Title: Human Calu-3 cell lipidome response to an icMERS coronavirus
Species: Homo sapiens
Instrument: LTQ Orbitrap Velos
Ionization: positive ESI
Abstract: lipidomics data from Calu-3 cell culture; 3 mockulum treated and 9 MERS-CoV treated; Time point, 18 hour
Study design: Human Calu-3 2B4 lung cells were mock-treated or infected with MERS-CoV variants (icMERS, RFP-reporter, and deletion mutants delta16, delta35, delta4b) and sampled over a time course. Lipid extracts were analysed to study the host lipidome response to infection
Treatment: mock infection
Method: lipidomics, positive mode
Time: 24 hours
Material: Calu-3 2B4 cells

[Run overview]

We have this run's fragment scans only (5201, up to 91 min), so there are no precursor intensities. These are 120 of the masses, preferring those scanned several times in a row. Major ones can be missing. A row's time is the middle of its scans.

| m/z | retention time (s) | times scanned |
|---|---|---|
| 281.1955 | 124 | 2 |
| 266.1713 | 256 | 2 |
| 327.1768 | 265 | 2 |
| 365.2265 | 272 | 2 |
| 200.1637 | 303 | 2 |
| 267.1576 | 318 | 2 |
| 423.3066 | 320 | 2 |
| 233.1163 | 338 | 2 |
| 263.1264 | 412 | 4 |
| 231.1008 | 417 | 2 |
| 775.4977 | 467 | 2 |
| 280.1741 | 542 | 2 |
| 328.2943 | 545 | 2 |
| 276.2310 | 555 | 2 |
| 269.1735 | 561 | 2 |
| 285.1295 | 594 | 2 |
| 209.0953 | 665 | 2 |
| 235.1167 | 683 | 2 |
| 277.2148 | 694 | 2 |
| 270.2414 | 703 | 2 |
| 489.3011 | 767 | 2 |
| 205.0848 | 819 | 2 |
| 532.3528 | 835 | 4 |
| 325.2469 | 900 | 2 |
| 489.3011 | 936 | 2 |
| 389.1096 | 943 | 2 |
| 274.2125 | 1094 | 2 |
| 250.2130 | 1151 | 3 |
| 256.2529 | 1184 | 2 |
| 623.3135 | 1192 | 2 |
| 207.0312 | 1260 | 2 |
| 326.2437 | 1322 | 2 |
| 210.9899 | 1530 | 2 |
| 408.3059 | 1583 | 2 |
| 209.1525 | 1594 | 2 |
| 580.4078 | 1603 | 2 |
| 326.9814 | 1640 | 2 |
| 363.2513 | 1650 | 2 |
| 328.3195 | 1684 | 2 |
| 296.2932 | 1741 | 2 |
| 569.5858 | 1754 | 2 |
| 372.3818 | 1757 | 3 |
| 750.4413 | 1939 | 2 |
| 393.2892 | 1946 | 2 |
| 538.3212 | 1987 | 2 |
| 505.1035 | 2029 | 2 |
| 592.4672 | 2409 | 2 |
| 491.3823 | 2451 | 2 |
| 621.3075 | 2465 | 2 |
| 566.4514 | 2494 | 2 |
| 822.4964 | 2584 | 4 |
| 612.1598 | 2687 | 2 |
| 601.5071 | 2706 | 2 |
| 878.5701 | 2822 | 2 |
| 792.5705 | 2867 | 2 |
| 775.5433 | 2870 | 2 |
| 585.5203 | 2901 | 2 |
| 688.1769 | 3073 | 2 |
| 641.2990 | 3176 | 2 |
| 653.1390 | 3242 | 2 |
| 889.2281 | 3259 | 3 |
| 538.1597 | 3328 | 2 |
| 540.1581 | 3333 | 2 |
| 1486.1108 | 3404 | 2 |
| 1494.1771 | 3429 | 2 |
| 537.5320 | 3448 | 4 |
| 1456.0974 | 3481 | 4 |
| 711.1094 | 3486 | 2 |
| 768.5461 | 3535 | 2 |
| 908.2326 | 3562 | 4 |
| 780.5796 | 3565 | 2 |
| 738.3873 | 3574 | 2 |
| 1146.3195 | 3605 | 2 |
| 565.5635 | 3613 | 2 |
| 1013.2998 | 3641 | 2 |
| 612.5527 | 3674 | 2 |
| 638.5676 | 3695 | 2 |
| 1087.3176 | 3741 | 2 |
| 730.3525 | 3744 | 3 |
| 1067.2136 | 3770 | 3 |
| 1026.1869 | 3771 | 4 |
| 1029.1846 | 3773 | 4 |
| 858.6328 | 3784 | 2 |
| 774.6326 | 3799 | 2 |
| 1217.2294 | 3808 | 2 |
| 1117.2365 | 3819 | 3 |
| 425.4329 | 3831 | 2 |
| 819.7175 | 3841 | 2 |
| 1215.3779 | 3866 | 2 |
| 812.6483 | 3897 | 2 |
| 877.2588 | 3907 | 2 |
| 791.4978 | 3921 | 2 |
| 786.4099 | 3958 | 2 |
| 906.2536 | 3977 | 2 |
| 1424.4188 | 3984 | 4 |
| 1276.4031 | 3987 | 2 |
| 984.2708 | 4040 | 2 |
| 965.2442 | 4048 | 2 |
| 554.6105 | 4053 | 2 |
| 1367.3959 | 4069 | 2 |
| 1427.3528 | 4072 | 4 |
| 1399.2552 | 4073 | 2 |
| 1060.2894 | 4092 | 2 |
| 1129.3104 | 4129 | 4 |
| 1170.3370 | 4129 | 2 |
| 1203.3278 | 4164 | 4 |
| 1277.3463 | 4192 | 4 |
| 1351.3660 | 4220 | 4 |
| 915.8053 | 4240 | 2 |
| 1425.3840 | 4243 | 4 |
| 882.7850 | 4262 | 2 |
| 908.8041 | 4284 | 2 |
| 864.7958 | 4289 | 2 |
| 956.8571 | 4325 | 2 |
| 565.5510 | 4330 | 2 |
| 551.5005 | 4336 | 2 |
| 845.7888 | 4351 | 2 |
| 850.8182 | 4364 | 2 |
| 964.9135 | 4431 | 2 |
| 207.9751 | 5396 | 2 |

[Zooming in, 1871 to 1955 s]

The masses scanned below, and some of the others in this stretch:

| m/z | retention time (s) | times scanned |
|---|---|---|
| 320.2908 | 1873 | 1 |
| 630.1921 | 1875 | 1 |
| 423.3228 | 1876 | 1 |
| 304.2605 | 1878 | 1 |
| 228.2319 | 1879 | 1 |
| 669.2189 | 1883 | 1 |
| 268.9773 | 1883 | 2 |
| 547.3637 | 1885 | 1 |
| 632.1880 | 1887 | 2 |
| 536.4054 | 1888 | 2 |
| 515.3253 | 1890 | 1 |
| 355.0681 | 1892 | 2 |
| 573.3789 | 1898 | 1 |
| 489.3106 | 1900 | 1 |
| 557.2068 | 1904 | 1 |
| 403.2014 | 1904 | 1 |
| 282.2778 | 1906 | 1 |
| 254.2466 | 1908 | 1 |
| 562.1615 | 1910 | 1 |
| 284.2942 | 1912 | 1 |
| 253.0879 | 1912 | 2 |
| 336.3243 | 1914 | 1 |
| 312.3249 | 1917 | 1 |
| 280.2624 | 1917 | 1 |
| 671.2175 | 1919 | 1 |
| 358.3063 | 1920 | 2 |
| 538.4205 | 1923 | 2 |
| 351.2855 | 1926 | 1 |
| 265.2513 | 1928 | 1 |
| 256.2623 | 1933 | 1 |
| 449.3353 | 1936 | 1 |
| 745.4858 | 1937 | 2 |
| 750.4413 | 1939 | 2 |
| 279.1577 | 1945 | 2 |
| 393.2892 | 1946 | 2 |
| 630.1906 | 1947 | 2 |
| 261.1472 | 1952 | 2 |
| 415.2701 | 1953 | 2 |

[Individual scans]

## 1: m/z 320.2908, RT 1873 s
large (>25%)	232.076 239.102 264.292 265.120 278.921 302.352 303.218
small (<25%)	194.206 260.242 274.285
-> Ion formula probably C19H39NNaO+. Another ion of the same compound would help confirm this. Much of the strong signal is not assigned to this ion.

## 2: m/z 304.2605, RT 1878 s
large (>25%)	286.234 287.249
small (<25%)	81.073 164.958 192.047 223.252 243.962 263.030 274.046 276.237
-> Ion formula probably C18H35NNaO+. Another ion of the same compound would help confirm this. Much of the strong signal is not assigned to this ion.

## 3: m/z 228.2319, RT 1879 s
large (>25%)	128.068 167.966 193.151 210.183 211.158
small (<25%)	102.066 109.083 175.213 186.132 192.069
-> Ion formula probably C14H30NO+. A better scan would help confirm this. Much of the strong signal is not assigned to this ion.

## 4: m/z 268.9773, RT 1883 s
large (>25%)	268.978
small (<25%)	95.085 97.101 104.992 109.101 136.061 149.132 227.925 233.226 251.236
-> No confident match or formula.

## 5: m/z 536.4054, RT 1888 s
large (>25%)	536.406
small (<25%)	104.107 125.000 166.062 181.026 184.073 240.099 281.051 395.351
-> Ion C28H59NO6P+, likely [M+H]+ of C28H58NO6P; structure open. Class: Glycerophospholipids.
Assigned peaks: 104.107 C5H14NO+; 125.000 C2H6O4P+; 181.026 C5H10O5P+; 184.073 C5H15NO4P+; 240.099 C8H19NO5P+; 395.351 C25H47O3+; 536.406 C28H59NO6P+ precursor

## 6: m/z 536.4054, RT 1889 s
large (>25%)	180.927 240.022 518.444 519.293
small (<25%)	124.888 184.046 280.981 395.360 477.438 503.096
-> The ion is C28H59NO6P+. A better scan would help confirm this.

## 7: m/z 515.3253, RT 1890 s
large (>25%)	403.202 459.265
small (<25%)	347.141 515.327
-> Ion C31H48O4P+, likely [M+H]+ of C31H47O4P; structure open.
Assigned peaks: 347.141 C19H24O4P+ loss of C12H24; 403.202 C23H32O4P+ loss of C8H16; 459.265 C27H40O4P+ loss of C4H8; 515.327 C31H48O4P+ precursor

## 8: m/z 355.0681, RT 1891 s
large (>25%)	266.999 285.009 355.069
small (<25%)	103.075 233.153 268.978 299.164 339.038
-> Likely siloxane background ion.

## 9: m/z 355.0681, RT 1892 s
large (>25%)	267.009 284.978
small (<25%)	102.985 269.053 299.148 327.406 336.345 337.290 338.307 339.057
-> Likely siloxane background ion. A better scan would help confirm this.

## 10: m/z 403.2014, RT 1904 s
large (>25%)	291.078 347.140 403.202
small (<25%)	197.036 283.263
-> Ion formula probably C23H32O4P+.
Structure candidates for C23H31O4P [M+H]+, most likely first: Cc1cc2c(c(C(C)(C)C)c1)OP(=O)(O)Oc1c(cc(C)cc1C(C)(C)C)C2 0.27; not listed 0.73
Assigned peaks: 197.036 C9H10O3P+; 291.078 C15H16O4P+ loss of C8H16; 347.140 C19H24O4P+ loss of C4H8; 403.202 C23H32O4P+ precursor

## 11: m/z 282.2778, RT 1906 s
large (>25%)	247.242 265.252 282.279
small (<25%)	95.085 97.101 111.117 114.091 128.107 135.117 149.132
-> FA 18:1 amide, C18H35NO, [M+H]+ (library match). Double-bond position and branching are not determined. Compound class: fatty acid amide.
Assigned peaks: 95.085 C7H11+ loss of C11H25NO; 97.101 C7H13+ loss of C11H23NO; 111.117 C8H15+ loss of C10H21NO; 114.091 C6H12NO+ loss of C12H24; 128.107 C7H14NO+ loss of C11H22; 135.117 C10H15+; 149.132 C11H17+; 247.242 C18H31+ loss of H2O + NH3; 265.252 C18H33O+ loss of NH3; 282.279 C18H36NO+ precursor

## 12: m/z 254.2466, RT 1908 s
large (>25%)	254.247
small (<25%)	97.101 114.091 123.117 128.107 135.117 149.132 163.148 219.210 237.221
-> Ion C16H32NO+, likely [M+H]+ of C16H31NO; structure open. Class: Fatty Acyls.
Assigned peaks: 97.101 C7H13+ loss of C9H19NO; 114.091 C6H12NO+ loss of C10H20; 123.117 C9H15+ loss of C7H17NO; 128.107 C7H14NO+ loss of C9H18; 135.117 C10H15+; 219.210 C16H27+ loss of H2O + NH3; 237.221 C16H29O+ loss of NH3; 254.247 C16H32NO+ precursor

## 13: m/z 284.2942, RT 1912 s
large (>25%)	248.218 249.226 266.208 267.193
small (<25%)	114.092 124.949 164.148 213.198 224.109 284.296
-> Ion formula probably C18H38NO+. A better scan would help confirm this. Much of the strong signal is not assigned to this ion.

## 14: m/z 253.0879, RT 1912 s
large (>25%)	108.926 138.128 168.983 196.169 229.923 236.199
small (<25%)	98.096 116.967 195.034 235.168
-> No annotation.

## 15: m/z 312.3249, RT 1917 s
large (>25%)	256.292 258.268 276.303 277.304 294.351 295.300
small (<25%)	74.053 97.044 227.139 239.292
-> Ion formula probably C20H42NO+.

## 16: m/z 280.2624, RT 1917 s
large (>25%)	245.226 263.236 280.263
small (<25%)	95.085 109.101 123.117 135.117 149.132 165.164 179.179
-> The ion is C18H34NO+.
Assigned peaks: 95.085 C7H11+ loss of C11H23NO; 109.101 C8H13+ loss of C10H21NO; 123.117 C9H15+ loss of C9H19NO; 135.117 C10H15+ loss of C8H19NO; 149.132 C11H17+ loss of C7H17NO; 165.164 C12H21+ loss of C6H13NO; 179.179 C13H23+ loss of C5H11NO; 245.226 C18H29+ loss of H2O + NH3; 263.236 C18H31O+ loss of NH3; 280.263 C18H34NO+ precursor

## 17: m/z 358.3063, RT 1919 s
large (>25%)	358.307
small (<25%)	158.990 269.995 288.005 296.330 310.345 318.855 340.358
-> The ion is C22H41NNaO+. Another ion of the same compound would help confirm this.

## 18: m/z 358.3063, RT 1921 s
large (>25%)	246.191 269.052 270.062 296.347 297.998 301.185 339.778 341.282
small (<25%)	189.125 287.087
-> The ion is C22H41NNaO+. Another ion of the same compound would help confirm this.

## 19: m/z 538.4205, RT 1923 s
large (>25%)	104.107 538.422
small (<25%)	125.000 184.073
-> The ion is C28H61NO6P+.
Assigned peaks: 104.107 C5H14NO+; 184.073 C5H15NO4P+; 538.422 C28H61NO6P+ precursor

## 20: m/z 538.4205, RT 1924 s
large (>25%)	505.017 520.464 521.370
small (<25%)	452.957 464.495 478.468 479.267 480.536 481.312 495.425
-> The ion is C28H61NO6P+. A better scan would help confirm this.

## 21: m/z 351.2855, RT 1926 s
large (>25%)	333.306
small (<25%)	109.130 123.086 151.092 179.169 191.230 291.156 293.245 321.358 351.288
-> Ion formula probably C20H40NaO3+. Another ion of the same compound would help confirm this. Much of the strong signal is not assigned to this ion.

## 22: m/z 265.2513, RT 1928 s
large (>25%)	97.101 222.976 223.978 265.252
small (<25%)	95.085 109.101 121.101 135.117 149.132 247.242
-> The ion is C18H33O+. Class: Fatty Acyls.
Assigned peaks: 95.085 C7H11+ loss of C11H22O; 97.101 C7H13+ loss of C11H20O; 109.101 C8H13+ loss of C10H20O; 121.101 C9H13+ loss of C9H20O; 135.117 C10H15+ loss of C8H18O; 149.132 C11H17+ loss of C7H16O; 247.242 C18H31+ loss of H2O; 265.252 C18H33O+ precursor

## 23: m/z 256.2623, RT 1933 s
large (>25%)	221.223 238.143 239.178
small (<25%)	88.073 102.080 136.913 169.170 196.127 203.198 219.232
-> Ion formula probably C16H34NO+. A better scan would help confirm this. Much of the strong signal is not assigned to this ion.

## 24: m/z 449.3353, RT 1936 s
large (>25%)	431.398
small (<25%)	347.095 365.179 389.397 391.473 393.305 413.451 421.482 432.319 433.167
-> Ion formula probably C26H45N2O4+. A better scan would help confirm this. Much of the strong signal is not assigned to this ion.

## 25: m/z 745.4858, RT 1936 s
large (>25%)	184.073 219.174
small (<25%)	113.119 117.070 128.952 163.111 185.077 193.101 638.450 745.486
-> Ranked ion formulas (unconfirmed): C35H75N2O10P2+, score 0.25. By mass alone: 163.111 C11H15O+, 117.070 C9H9+.

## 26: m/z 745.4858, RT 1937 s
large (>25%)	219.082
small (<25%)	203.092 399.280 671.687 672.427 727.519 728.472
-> Ion formula probably C44H65N4O6+. Another ion of the same compound would help confirm this.

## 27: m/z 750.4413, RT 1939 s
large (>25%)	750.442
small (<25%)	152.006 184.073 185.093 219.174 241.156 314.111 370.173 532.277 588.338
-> Ion C44H61N3NaO6+, likely [M+Na]+ of C44H61N3O6; structure open.
Structure candidates for C44H61N3O6 [M+Na]+, most likely first: CC(C)(C)c1cc(Cn2c(=O)n(Cc3cc(C(C)(C)C)c(O)c(C(C)(C)C)c3)c(=O)n(Cc3cc(C(C)(C)C)c(O)c(C(C)(C)C)c3)c2=O)ccc1O 0.24; CCCCc1cc(O)ccc1Cn1c(=O)n(Cc2cc(CCCC)c(O)c(CCCC)c2)c(=O)n(Cc2cc(CCCC)c(O)c(CCCC)c2)c1=O 0.03; not listed 0.73
Assigned peaks: 152.006 C3H3N3NaO3+; 185.093 C11H14NaO+; 219.174 C15H23O+; 241.156 C15H22NaO+; 314.111 C14H17N3NaO4+; 370.173 C18H25N3NaO4+; 532.277 C29H39N3NaO5+; 588.338 C33H47N3NaO5+ loss of C11H14O; 750.442 C44H61N3NaO6+ precursor

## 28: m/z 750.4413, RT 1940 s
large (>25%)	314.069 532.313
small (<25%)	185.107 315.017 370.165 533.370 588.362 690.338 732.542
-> Ion C44H61N3NaO6+, likely [M+Na]+ of C44H61N3O6; structure open. A better scan would help confirm this.
Structure candidates for C44H61N3O6 [M+Na]+, most likely first: CC(C)(C)c1cc(Cn2c(=O)n(Cc3cc(C(C)(C)C)c(O)c(C(C)(C)C)c3)c(=O)n(Cc3cc(C(C)(C)C)c(O)c(C(C)(C)C)c3)c2=O)ccc1O 0.17; not listed 0.83
Assigned peaks: 185.107 C12H13N2+; 370.165 C21H24NO5+; 532.313 C30H43N3NaO4+; 533.370 C32H50N2NaO3+

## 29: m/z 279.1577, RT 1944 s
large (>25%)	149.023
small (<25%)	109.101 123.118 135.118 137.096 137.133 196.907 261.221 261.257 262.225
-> Ion C16H23O4+, likely [M+H]+ of C16H22O4; structure open. Class: Benzene and substituted derivatives. A better scan would help confirm this.
Structure candidates for C16H22O4 [M+H]+, most likely first: Dibutyl phthalate, CCCCOC(=O)c1ccccc1C(=O)OCCCC 0.12; Diisobutyl phthalate, CC(C)COC(=O)c1ccccc1C(=O)OCC(C)C 0.04; not listed 0.84
Assigned peaks: 109.101 C8H13+ loss of C8H10O4; 137.096 C9H13O+ loss of C7H10O3; 137.133 C10H17+ loss of C6H6O4; 149.023 C8H5O3+ loss of C8H18O

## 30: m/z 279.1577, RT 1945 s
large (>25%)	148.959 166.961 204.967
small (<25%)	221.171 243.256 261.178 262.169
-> The ion is C16H23O4+. A better scan would help confirm this. Much of the strong signal is not assigned to this ion.

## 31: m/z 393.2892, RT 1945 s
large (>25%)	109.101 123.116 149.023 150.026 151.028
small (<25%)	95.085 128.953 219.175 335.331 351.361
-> By mass alone: 123.116 C9H15+, 109.101 C8H13+, 95.085 C7H11+.

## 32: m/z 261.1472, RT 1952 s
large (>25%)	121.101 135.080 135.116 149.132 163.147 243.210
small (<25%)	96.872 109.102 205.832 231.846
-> Ion formula probably C16H21O3+.
Assigned peaks: 121.101 C9H13+ loss of C7H8O3; 135.080 C9H11O+ loss of C7H10O2; 135.116 C10H15+ loss of C6H6O3; 149.132 C11H17+ loss of C5H4O3; 163.147 C12H19+ loss of C4H2O3

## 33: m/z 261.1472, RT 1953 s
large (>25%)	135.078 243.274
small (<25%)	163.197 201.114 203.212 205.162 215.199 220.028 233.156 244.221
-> Ion formula probably C16H21O3+. A better scan would help confirm this. Much of the strong signal is not assigned to this ion.

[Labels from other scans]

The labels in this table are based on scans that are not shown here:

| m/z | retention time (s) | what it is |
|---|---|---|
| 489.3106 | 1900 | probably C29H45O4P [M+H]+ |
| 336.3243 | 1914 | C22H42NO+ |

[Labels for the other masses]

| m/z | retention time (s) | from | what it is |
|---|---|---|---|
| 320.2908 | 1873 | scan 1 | tentatively C19H39NNaO+ (the spectrum may be mixed) |
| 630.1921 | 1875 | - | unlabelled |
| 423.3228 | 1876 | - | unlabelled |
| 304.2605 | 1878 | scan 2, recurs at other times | tentatively C18H35NNaO+ (the spectrum may be mixed) (perhaps background, or a peak's tail) |
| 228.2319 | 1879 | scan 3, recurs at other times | tentatively C14H30NO+ (the spectrum may be mixed) (perhaps background, or a peak's tail) |
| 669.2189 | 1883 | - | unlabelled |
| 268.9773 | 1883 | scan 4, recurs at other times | unlabelled (perhaps background, or a peak's tail) |
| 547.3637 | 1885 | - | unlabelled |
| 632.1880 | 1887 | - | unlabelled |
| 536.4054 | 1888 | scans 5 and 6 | probably C28H58NO6P [M+H]+ |
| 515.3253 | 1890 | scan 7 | probably C31H47O4P [M+H]+ |
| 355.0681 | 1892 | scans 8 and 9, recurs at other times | probably a siloxane background ion (perhaps background, or a peak's tail) |
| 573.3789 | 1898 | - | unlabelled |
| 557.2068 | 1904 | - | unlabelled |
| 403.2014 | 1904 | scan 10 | tentatively C23H32O4P+ |
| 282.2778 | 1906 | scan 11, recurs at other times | putatively FA 18:1 amide, C18H35NO [M+H]+, usually a lab contaminant (perhaps background, or a peak's tail) |
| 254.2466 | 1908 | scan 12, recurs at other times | probably C16H31NO [M+H]+ (perhaps background, or a peak's tail) |
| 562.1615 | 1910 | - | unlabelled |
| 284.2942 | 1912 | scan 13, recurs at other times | tentatively C18H38NO+ (the spectrum may be mixed) (perhaps background, or a peak's tail) |
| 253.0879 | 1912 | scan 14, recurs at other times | unlabelled (perhaps background, or a peak's tail) |
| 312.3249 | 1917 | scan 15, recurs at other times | tentatively C20H42NO+ (perhaps background, or a peak's tail) |
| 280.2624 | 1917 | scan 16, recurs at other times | C18H34NO+ (perhaps background, or a peak's tail) |
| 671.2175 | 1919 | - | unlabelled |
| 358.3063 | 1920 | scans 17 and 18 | probably C22H41NNaO+ |
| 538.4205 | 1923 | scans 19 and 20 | C28H61NO6P+ |
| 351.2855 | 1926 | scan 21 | tentatively C20H40NaO3+ (the spectrum may be mixed) |
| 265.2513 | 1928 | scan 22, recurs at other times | C18H33O+ (perhaps background, or a peak's tail) |
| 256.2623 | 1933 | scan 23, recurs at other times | tentatively C16H34NO+ (the spectrum may be mixed) (perhaps background, or a peak's tail) |
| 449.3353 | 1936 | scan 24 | tentatively C26H45N2O4+ (the spectrum may be mixed) |
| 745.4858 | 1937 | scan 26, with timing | probably [M+NH4]+ of the molecule that gives 750.4413 (C44H61N3O6) |
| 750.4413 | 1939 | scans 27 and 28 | probably C44H61N3O6 [M+Na]+ |
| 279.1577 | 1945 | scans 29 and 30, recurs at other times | probably C16H22O4 [M+H]+ (perhaps background, or a peak's tail) |
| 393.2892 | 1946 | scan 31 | unlabelled |
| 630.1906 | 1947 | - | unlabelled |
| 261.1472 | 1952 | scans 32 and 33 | tentatively C16H21O3+ |
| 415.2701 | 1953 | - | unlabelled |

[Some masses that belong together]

- At 1939 s, 2 masses probably come from one molecule, C44H61N3O6: 750.4413 [M+Na]+ and 745.4858 [M+NH4]+.